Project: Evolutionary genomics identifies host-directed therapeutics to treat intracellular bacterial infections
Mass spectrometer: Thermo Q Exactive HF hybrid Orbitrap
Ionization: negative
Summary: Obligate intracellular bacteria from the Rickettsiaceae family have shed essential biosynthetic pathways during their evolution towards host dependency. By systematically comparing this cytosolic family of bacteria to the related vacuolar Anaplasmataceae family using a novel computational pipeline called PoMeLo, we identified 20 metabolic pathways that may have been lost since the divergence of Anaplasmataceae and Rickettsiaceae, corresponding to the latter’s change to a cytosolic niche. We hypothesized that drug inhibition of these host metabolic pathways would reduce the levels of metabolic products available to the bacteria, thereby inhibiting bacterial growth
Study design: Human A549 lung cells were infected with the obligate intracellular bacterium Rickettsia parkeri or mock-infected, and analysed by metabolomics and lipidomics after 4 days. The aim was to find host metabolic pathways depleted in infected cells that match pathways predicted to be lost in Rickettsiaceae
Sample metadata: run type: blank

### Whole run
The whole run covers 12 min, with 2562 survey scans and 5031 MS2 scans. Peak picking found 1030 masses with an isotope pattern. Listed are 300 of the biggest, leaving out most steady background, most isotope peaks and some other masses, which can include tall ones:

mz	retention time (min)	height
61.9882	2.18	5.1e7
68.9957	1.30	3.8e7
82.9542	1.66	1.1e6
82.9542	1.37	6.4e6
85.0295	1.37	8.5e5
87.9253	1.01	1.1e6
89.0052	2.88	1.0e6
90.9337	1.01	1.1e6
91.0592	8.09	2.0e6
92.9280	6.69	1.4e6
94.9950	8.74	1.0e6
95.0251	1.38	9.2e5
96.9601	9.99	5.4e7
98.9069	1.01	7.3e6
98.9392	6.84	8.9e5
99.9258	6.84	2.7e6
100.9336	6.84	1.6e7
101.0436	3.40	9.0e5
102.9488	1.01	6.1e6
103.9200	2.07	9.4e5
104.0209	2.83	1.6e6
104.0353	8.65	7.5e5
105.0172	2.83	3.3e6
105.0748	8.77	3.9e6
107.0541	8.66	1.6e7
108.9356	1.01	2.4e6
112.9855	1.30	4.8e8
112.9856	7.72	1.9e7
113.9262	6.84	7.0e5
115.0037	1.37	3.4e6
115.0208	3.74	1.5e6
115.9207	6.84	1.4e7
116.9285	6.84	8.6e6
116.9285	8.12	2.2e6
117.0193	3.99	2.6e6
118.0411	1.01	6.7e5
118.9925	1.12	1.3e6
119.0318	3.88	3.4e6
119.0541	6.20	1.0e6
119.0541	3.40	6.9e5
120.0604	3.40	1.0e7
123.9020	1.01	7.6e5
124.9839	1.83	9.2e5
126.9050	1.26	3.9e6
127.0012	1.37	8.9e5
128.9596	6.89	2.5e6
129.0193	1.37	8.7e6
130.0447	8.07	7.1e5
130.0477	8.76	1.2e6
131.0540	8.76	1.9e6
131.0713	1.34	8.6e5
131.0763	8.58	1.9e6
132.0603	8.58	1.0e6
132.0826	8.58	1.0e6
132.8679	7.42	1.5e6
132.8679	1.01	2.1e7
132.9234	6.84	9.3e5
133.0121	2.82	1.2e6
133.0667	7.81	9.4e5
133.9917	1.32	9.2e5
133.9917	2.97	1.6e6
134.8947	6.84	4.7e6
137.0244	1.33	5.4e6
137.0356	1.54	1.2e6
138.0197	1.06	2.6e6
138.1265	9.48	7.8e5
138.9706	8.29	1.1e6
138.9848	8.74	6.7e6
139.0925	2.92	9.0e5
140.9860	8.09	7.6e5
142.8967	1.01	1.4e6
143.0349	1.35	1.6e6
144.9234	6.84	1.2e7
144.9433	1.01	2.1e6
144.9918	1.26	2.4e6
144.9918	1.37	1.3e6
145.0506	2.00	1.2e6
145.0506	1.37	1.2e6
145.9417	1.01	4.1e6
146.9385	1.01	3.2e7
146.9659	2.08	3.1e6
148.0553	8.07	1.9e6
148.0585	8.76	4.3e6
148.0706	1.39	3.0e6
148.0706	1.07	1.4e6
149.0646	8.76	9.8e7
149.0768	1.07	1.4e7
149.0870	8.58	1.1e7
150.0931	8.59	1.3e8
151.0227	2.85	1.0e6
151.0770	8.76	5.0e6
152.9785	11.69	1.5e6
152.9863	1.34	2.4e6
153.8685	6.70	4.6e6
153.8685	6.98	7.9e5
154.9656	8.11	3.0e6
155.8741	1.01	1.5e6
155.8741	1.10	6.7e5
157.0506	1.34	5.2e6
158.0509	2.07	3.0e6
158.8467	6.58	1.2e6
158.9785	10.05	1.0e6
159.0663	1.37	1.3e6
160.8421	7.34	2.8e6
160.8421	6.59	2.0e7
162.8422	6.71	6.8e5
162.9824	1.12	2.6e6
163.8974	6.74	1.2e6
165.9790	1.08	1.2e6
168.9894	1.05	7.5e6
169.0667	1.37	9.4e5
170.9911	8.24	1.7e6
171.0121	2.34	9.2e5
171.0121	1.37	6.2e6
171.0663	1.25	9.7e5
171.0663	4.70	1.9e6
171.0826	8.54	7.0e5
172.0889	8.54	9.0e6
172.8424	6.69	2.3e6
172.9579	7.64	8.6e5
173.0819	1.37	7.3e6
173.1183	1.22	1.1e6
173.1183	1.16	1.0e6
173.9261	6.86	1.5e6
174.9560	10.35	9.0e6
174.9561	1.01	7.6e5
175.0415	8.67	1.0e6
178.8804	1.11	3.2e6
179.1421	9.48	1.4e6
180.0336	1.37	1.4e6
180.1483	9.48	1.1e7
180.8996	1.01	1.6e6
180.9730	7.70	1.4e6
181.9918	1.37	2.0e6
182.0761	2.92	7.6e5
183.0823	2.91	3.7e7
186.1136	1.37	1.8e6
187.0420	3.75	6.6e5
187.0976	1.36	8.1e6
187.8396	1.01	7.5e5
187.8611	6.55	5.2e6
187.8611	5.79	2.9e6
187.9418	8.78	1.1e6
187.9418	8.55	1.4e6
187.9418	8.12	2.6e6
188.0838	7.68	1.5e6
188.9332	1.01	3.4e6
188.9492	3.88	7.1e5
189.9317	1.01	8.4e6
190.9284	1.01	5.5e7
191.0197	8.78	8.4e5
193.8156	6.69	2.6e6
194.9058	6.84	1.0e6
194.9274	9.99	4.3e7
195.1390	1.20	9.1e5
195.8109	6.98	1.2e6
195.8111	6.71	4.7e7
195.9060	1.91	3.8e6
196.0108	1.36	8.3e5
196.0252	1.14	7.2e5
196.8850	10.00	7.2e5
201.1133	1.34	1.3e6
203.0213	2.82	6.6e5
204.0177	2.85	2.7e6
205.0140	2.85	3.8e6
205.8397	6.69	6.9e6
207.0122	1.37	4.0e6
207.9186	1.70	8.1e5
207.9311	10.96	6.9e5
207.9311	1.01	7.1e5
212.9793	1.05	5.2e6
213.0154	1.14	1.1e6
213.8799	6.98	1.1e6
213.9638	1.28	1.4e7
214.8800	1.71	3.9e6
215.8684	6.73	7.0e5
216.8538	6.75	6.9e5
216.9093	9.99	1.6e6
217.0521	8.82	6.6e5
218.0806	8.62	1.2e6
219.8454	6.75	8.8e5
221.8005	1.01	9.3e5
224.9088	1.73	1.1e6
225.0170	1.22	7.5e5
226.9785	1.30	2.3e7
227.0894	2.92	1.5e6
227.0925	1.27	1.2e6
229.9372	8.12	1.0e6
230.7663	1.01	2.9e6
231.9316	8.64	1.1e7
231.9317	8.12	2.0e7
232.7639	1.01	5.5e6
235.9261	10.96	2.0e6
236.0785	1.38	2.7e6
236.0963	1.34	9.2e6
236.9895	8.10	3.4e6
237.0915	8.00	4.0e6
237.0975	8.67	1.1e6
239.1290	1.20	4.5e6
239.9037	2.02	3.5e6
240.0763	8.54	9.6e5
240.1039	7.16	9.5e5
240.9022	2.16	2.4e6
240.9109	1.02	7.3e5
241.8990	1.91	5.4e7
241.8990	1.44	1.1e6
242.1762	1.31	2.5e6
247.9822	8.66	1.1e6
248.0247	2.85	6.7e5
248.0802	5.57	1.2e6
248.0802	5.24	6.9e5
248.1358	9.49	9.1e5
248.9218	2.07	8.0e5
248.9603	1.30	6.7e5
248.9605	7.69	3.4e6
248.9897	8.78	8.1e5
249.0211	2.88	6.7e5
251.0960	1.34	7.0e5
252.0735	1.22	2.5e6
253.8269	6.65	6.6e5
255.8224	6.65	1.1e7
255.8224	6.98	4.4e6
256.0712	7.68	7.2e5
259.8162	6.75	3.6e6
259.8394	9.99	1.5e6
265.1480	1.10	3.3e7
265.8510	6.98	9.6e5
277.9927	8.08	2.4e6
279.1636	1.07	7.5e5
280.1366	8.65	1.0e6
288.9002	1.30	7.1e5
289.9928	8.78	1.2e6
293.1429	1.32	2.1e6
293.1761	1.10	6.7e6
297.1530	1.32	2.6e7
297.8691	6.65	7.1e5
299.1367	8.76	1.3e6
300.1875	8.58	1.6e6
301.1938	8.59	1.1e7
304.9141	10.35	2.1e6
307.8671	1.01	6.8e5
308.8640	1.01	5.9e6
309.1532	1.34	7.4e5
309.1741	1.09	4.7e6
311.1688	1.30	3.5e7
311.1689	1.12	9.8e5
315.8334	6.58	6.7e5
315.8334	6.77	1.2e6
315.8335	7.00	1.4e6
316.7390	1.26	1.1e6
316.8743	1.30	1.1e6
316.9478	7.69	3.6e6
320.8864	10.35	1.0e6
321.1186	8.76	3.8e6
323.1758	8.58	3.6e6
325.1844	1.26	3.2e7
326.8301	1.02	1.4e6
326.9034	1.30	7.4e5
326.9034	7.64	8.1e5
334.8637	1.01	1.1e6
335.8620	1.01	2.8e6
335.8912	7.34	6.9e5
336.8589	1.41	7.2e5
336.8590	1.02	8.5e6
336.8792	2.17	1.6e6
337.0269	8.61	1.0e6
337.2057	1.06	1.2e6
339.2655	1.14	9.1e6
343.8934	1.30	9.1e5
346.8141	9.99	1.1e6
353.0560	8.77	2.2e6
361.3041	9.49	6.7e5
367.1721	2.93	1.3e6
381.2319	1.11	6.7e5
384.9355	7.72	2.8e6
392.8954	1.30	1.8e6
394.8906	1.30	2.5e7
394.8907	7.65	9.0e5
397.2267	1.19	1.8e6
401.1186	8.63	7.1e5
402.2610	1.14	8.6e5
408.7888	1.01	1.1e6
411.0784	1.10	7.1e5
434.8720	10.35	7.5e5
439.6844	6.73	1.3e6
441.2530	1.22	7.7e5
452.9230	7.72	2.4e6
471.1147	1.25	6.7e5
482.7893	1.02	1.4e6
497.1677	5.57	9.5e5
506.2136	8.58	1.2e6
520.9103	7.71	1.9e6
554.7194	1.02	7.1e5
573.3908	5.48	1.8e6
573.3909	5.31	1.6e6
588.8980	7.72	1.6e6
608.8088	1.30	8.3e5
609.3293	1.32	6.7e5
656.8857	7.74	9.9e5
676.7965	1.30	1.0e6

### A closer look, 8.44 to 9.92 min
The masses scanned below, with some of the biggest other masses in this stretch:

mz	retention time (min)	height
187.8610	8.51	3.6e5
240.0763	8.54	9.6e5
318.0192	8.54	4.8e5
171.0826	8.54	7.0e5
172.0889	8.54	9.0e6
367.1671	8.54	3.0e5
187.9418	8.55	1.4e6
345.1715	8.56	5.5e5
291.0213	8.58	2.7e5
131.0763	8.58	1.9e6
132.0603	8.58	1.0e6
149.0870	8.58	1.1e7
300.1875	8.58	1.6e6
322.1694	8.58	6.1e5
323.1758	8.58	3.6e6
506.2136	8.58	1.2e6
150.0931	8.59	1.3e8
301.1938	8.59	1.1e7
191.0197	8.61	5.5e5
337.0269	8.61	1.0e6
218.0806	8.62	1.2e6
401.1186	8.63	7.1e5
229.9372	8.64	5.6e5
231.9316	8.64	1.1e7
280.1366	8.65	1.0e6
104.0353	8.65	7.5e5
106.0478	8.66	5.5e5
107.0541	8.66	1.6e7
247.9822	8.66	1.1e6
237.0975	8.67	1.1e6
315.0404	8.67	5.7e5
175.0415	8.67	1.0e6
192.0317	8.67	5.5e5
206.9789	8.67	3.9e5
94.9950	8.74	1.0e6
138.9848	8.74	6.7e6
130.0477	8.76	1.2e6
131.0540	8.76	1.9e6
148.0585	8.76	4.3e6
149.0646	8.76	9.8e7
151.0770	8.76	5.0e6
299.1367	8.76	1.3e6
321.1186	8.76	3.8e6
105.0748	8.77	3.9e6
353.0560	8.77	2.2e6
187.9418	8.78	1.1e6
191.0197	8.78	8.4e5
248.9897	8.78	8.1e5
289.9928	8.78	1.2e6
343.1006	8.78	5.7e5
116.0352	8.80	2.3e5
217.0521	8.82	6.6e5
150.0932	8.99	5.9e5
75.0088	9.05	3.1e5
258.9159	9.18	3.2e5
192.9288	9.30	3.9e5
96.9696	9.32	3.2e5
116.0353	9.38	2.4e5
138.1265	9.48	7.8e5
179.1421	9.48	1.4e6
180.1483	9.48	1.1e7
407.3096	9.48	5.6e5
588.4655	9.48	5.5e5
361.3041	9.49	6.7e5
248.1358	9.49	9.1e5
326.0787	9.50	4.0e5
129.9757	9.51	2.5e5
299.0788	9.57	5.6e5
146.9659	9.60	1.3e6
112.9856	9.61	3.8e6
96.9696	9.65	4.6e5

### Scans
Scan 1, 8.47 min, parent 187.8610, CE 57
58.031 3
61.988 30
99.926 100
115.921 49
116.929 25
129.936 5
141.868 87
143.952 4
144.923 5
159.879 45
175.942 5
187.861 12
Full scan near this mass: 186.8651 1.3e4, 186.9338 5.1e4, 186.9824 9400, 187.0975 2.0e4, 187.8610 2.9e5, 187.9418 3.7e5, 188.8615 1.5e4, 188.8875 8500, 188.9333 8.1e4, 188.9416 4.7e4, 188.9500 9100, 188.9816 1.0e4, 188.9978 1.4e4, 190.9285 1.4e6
Likely inorganic or metal-containing ion. The spectrum may be mixed.

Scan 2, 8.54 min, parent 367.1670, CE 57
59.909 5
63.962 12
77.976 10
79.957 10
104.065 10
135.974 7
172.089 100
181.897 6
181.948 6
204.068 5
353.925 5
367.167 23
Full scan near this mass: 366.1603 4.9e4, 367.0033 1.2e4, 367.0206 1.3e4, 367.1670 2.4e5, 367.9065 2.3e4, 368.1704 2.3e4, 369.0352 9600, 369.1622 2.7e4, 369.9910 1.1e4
Candidate ion formulas, none certain: C21H23N2O4- 0.18. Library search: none.

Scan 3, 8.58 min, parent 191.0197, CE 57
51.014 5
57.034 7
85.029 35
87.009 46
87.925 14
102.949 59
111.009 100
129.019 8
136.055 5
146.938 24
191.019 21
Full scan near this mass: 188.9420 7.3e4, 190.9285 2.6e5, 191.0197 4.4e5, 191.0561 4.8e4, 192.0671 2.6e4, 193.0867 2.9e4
Putatively Citric acid (C6H8O7, [M-H]-): C(C(=O)O)C(O)(CC(=O)O)C(=O)O. Class: Carboxylic acids and derivatives.
Peaks: 191.019 C6H7O7- (precursor) | 129.019 C5H5O4- (loss of CH2O3) | 111.009 C5H3O3- (loss of CH4O4) | 87.009 C3H3O3- | 85.029 C4H5O2- | 57.034 C3H5O-

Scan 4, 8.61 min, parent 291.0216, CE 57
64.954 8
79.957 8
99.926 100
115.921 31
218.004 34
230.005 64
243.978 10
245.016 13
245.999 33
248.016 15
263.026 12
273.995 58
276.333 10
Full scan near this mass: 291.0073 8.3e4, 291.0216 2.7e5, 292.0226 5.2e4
Losses from the precursor: NH3 to 273.995, CO to 263.026, HNCO to 248.016, CH2O2 to 245.016. Formula: undetermined. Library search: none.

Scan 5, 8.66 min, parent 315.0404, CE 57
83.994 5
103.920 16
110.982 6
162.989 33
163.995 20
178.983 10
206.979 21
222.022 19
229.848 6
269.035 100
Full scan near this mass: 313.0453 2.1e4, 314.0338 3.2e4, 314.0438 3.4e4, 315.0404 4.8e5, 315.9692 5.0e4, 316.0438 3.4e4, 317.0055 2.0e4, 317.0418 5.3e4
Losses from the precursor: CH2O2 to 269.035. Candidate ion formulas, none certain: C9H17O8P2- 0.75. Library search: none.

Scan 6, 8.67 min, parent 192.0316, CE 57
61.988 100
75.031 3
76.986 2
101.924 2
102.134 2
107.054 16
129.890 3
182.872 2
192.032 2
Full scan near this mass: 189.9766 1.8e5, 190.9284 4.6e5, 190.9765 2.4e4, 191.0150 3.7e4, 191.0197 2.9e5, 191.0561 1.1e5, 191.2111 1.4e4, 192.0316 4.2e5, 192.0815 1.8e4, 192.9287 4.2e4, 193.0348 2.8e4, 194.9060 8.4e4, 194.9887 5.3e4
Likely inorganic or metal-containing ion.

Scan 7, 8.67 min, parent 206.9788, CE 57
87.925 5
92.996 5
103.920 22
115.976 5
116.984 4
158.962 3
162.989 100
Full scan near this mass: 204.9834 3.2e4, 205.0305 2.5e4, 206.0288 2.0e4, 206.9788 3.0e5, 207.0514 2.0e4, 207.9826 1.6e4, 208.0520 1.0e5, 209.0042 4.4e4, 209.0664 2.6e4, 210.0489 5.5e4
Losses from the precursor: CO2 to 162.989. Candidate ion formulas, none certain: C6H7O4S2- 0.28. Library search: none.

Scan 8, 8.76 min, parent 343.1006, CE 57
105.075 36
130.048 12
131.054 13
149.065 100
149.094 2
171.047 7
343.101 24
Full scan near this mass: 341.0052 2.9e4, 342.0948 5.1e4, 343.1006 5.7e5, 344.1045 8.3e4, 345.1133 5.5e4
Candidate ion formulas, none certain: C19H19O4S- 0.30. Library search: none.

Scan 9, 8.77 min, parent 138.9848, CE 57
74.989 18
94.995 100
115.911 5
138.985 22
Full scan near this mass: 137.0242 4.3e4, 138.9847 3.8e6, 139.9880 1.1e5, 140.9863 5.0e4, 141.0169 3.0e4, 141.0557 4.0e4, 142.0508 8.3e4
Likely formula C3H2F2O4 ([M-H]-, ion C3HF2O4-).
Peaks: 138.985 C3HF2O4- (precursor) | 94.995 C2HF2O2- (loss of CO2) | 74.989 C2FO2- (loss of CHFO2)
Candidates for C3H2F2O4 [M-H]-, with the chance of each: 2,2-difluoropropanedioic acid, O=C(O)C(F)(F)C(=O)O 45% | not listed 55%

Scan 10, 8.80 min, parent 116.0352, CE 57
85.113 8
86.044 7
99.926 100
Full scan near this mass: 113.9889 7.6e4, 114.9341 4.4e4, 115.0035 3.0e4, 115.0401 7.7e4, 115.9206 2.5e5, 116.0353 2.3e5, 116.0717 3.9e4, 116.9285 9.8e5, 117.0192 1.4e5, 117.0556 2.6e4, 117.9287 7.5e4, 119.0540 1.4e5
Composition C4H6NO3-; not identified further. Some main peaks are unassigned, so the spectrum may be mixed. The spectrum may be mixed.

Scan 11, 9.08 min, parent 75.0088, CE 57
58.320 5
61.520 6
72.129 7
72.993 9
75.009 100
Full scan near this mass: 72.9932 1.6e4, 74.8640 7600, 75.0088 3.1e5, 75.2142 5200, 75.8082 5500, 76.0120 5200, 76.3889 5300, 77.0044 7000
Composition C2H3O3-; not identified further. May be an in-source fragment.

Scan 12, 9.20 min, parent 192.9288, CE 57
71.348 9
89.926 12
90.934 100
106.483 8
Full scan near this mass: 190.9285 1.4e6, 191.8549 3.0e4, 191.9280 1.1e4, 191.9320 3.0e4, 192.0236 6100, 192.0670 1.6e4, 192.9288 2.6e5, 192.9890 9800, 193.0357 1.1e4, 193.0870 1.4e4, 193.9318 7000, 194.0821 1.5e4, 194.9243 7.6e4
Likely inorganic or metal-containing ion.

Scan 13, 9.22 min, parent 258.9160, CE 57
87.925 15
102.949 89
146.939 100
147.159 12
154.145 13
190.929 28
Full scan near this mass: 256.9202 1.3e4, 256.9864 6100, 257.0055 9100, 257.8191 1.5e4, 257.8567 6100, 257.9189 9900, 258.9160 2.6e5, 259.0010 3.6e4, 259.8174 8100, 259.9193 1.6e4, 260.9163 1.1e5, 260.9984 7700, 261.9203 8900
Likely inorganic or metal-containing ion.

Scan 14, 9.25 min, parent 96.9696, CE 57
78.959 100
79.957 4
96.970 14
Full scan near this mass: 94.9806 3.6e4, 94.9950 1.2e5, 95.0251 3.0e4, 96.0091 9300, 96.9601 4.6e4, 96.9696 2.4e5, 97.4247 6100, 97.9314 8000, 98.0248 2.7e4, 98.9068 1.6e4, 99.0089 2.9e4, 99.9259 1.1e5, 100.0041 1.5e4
Composition H2O4P-; not identified further. May be an in-source fragment.
Peaks: 96.970 H2O4P- (precursor) | 78.959 O3P- (loss of H2O)

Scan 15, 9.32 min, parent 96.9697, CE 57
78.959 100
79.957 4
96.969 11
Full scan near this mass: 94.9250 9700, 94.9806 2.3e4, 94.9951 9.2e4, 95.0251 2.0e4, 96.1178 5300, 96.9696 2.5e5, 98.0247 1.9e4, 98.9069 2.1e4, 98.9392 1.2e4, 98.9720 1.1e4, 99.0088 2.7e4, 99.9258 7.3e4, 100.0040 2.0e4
Composition H2O4P-; not identified further. May be an in-source fragment.
Peaks: 96.969 H2O4P- (precursor) | 78.959 O3P- (loss of H2O)

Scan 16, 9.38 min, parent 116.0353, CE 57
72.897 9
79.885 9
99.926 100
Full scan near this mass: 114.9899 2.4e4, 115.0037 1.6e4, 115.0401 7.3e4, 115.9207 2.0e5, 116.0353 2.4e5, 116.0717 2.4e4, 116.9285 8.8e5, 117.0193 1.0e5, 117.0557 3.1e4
Composition C4H6NO3-; not identified further. Some main peaks are unassigned, so the spectrum may be mixed.

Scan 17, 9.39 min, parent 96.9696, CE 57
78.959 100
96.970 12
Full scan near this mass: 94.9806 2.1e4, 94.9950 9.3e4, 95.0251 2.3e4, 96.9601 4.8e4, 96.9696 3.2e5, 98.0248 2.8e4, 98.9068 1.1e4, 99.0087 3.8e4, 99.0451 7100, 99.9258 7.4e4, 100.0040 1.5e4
Composition H2O4P-; not identified further. May be an in-source fragment.
Peaks: 96.970 H2O4P- (precursor) | 78.959 O3P- (loss of H2O)

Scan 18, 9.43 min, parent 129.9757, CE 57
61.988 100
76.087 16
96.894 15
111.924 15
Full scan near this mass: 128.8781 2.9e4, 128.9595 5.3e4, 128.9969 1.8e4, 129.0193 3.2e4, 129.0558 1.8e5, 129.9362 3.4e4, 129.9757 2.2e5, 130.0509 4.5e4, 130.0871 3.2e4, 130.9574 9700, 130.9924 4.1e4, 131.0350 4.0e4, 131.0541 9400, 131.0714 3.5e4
Likely inorganic or metal-containing ion. This scan alone may not settle the call.

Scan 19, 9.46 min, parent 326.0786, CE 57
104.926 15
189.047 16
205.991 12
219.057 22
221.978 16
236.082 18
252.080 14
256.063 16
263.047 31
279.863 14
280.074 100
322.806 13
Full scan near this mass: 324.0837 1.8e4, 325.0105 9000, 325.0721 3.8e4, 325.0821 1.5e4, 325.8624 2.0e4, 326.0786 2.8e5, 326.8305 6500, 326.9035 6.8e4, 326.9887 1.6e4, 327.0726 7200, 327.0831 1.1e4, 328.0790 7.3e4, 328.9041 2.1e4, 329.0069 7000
Best ion formula, uncertain: C16H12N3O5-.
Peaks: 280.074 C15H10N3O3- (loss of CH2O2) | 256.063 C14H10NO4- (loss of C2H2N2O) | 236.082 C14H10N3O- (loss of C2H2O4)

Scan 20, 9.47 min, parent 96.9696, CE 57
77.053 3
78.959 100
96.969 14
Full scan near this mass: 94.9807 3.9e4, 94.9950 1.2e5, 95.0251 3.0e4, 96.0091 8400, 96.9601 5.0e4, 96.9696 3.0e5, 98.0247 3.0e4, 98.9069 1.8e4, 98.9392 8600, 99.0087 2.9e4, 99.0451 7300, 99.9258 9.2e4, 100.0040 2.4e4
Composition H2O4P-; not identified further. May be an in-source fragment.
Peaks: 96.969 H2O4P- (precursor) | 78.959 O3P- (loss of H2O)

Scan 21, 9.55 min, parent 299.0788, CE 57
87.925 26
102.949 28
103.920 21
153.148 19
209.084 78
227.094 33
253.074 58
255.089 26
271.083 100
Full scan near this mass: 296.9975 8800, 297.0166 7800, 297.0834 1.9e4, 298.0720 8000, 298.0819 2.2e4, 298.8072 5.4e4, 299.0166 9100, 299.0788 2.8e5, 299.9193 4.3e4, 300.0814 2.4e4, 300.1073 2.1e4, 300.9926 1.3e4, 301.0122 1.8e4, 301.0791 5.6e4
Losses from the precursor: CO to 271.083, CO2 to 255.089, CH2O2 to 253.074. Candidate ion formulas, none certain: C14H11N4O4- 0.74. If C14H11N4O4-: peaks explained: 271.083 C13H11N4O3-, 255.089 C13H11N4O2-, 253.074 C13H9N4O2-, 227.094 C12H11N4O-, 209.084 C12H9N4-. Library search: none.

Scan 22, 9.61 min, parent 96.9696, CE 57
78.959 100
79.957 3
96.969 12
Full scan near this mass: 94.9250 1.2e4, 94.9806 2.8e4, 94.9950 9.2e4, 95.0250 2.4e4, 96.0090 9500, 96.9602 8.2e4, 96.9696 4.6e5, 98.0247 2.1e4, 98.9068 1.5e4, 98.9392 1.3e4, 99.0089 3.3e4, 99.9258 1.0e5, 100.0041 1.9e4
Best ion formula, uncertain: CH2ClO3-.
Peaks: 96.969 CH2ClO3- (precursor) | 78.959 CClO2- (loss of H2O)
Candidates for CH3ClO3 [M-H]-, with the chance of each: chloromethanetriol, OC(O)(O)Cl 26% | not listed 74%

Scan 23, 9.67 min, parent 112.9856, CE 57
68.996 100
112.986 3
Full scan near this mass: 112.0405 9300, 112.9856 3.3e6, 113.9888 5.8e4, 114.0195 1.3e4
[M-H]- of C2HF3O2; best candidate, uncertain: Trifluoroacetic acid, O=C(O)C(F)(F)F. Class: Carboxylic acids and derivatives. This scan alone may not settle the call.
Peaks: 112.986 C2F3O2- (precursor) | 68.996 CF3- (loss of CO2)
Candidates for C2HF3O2 [M-H]-, with the chance of each: Trifluoroacetic acid, O=C(O)C(F)(F)F 51% | 2,2-difluoro-2-hydroxyacetyl fluoride, O=C(F)C(O)(F)F 8% | 3,3,4-trifluorodioxetane, FC1OOC1(F)F 4% | not listed 37%

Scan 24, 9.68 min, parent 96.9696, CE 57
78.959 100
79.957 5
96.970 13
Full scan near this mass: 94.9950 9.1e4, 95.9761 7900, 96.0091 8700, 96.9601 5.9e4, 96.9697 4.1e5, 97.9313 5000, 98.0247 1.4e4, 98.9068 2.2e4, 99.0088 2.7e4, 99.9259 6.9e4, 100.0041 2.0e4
Composition H2O4P-; not identified further. May be an in-source fragment.
Peaks: 96.970 H2O4P- (precursor) | 78.959 O3P- (loss of H2O)

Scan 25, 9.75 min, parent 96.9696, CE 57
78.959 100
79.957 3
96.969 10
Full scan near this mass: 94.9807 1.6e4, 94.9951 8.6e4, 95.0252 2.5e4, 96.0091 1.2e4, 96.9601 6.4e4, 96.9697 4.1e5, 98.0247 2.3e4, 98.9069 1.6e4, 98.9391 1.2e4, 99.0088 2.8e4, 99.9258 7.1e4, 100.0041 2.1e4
Composition H2O4P-; not identified further. May be an in-source fragment.
Peaks: 96.969 H2O4P- (precursor) | 78.959 O3P- (loss of H2O)

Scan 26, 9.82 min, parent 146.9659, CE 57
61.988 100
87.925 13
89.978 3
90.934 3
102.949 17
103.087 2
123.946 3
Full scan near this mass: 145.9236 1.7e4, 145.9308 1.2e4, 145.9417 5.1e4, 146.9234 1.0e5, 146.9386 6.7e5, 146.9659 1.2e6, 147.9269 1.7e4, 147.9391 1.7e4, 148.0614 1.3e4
Likely inorganic or metal-containing ion. This scan alone may not settle the call.

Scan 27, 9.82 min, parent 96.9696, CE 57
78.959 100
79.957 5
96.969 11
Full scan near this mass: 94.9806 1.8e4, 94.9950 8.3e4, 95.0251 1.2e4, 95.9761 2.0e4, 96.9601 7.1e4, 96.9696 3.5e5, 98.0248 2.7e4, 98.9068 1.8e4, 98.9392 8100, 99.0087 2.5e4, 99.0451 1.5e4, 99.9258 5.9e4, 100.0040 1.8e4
Composition H2O4P-; not identified further. May be an in-source fragment.
Peaks: 96.969 H2O4P- (precursor) | 78.959 O3P- (loss of H2O)

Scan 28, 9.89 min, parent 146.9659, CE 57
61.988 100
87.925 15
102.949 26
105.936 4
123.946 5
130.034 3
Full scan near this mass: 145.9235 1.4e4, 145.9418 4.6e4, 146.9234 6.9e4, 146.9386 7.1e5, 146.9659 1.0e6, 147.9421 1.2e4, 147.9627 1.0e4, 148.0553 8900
Likely inorganic or metal-containing ion. This scan alone may not settle the call.

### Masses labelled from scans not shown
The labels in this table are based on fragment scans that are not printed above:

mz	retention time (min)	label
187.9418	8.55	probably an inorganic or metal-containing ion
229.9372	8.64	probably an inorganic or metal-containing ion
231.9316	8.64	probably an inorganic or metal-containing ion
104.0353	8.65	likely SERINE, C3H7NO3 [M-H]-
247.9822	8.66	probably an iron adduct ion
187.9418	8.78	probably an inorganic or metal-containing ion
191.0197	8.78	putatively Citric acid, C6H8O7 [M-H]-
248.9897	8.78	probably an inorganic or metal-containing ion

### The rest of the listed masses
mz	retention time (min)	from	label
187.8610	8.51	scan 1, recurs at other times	probably an inorganic or metal-containing ion (perhaps background, or a peak's tail)
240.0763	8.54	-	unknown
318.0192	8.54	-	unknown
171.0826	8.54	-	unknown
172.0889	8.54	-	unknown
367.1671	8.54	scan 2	unknown
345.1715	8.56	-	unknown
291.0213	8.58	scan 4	unknown
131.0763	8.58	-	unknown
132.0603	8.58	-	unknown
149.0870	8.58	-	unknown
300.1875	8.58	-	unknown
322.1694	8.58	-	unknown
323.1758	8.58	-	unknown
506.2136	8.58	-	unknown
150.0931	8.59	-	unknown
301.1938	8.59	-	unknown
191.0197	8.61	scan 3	putatively Citric acid, C6H8O7 [M-H]-
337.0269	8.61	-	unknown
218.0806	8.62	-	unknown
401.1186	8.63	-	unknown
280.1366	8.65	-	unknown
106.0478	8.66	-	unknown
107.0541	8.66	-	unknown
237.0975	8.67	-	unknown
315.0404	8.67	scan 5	unknown
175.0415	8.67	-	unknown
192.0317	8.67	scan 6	probably an inorganic or metal-containing ion
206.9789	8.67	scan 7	unknown
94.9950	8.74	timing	probably an in-source fragment of the molecule that gives 138.9848 (C3H2F2O4)
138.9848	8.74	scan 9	probably C3H2F2O4 [M-H]-
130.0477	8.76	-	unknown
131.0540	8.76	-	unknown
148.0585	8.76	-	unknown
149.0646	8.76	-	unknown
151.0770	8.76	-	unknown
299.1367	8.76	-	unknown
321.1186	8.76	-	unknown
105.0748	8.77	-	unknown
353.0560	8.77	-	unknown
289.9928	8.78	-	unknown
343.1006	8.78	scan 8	unknown
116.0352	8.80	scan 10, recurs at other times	probably C4H6NO3- (the spectrum may be mixed) (perhaps background, or a peak's tail)
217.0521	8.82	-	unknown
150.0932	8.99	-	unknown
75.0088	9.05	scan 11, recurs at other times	probably C2H3O3- (perhaps background, or a peak's tail)
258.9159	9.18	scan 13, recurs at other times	probably an inorganic or metal-containing ion (perhaps background, or a peak's tail)
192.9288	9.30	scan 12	probably an inorganic or metal-containing ion
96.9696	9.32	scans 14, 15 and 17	probably H2O4P-
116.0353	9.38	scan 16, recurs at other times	probably C4H6NO3- (the spectrum may be mixed) (perhaps background, or a peak's tail)
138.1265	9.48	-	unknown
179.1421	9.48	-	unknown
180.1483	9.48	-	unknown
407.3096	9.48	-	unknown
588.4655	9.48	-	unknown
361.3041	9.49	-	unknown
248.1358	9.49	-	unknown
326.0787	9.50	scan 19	tentatively C16H12N3O5-
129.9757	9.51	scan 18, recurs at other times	probably an inorganic or metal-containing ion (perhaps background, or a peak's tail)
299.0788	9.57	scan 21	unknown
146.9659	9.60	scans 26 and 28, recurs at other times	probably an inorganic or metal-containing ion (perhaps background, or a peak's tail)
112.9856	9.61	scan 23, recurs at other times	tentatively Trifluoroacetic acid, C2HF3O2 [M-H]-, usually a lab contaminant (perhaps background, or a peak's tail)
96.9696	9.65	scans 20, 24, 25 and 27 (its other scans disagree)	probably H2O4P-

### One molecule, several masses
- At 8.74 min, 2 masses probably come from one molecule, C3H2F2O4: 138.9848 [M-H]- and 94.9950 fragment.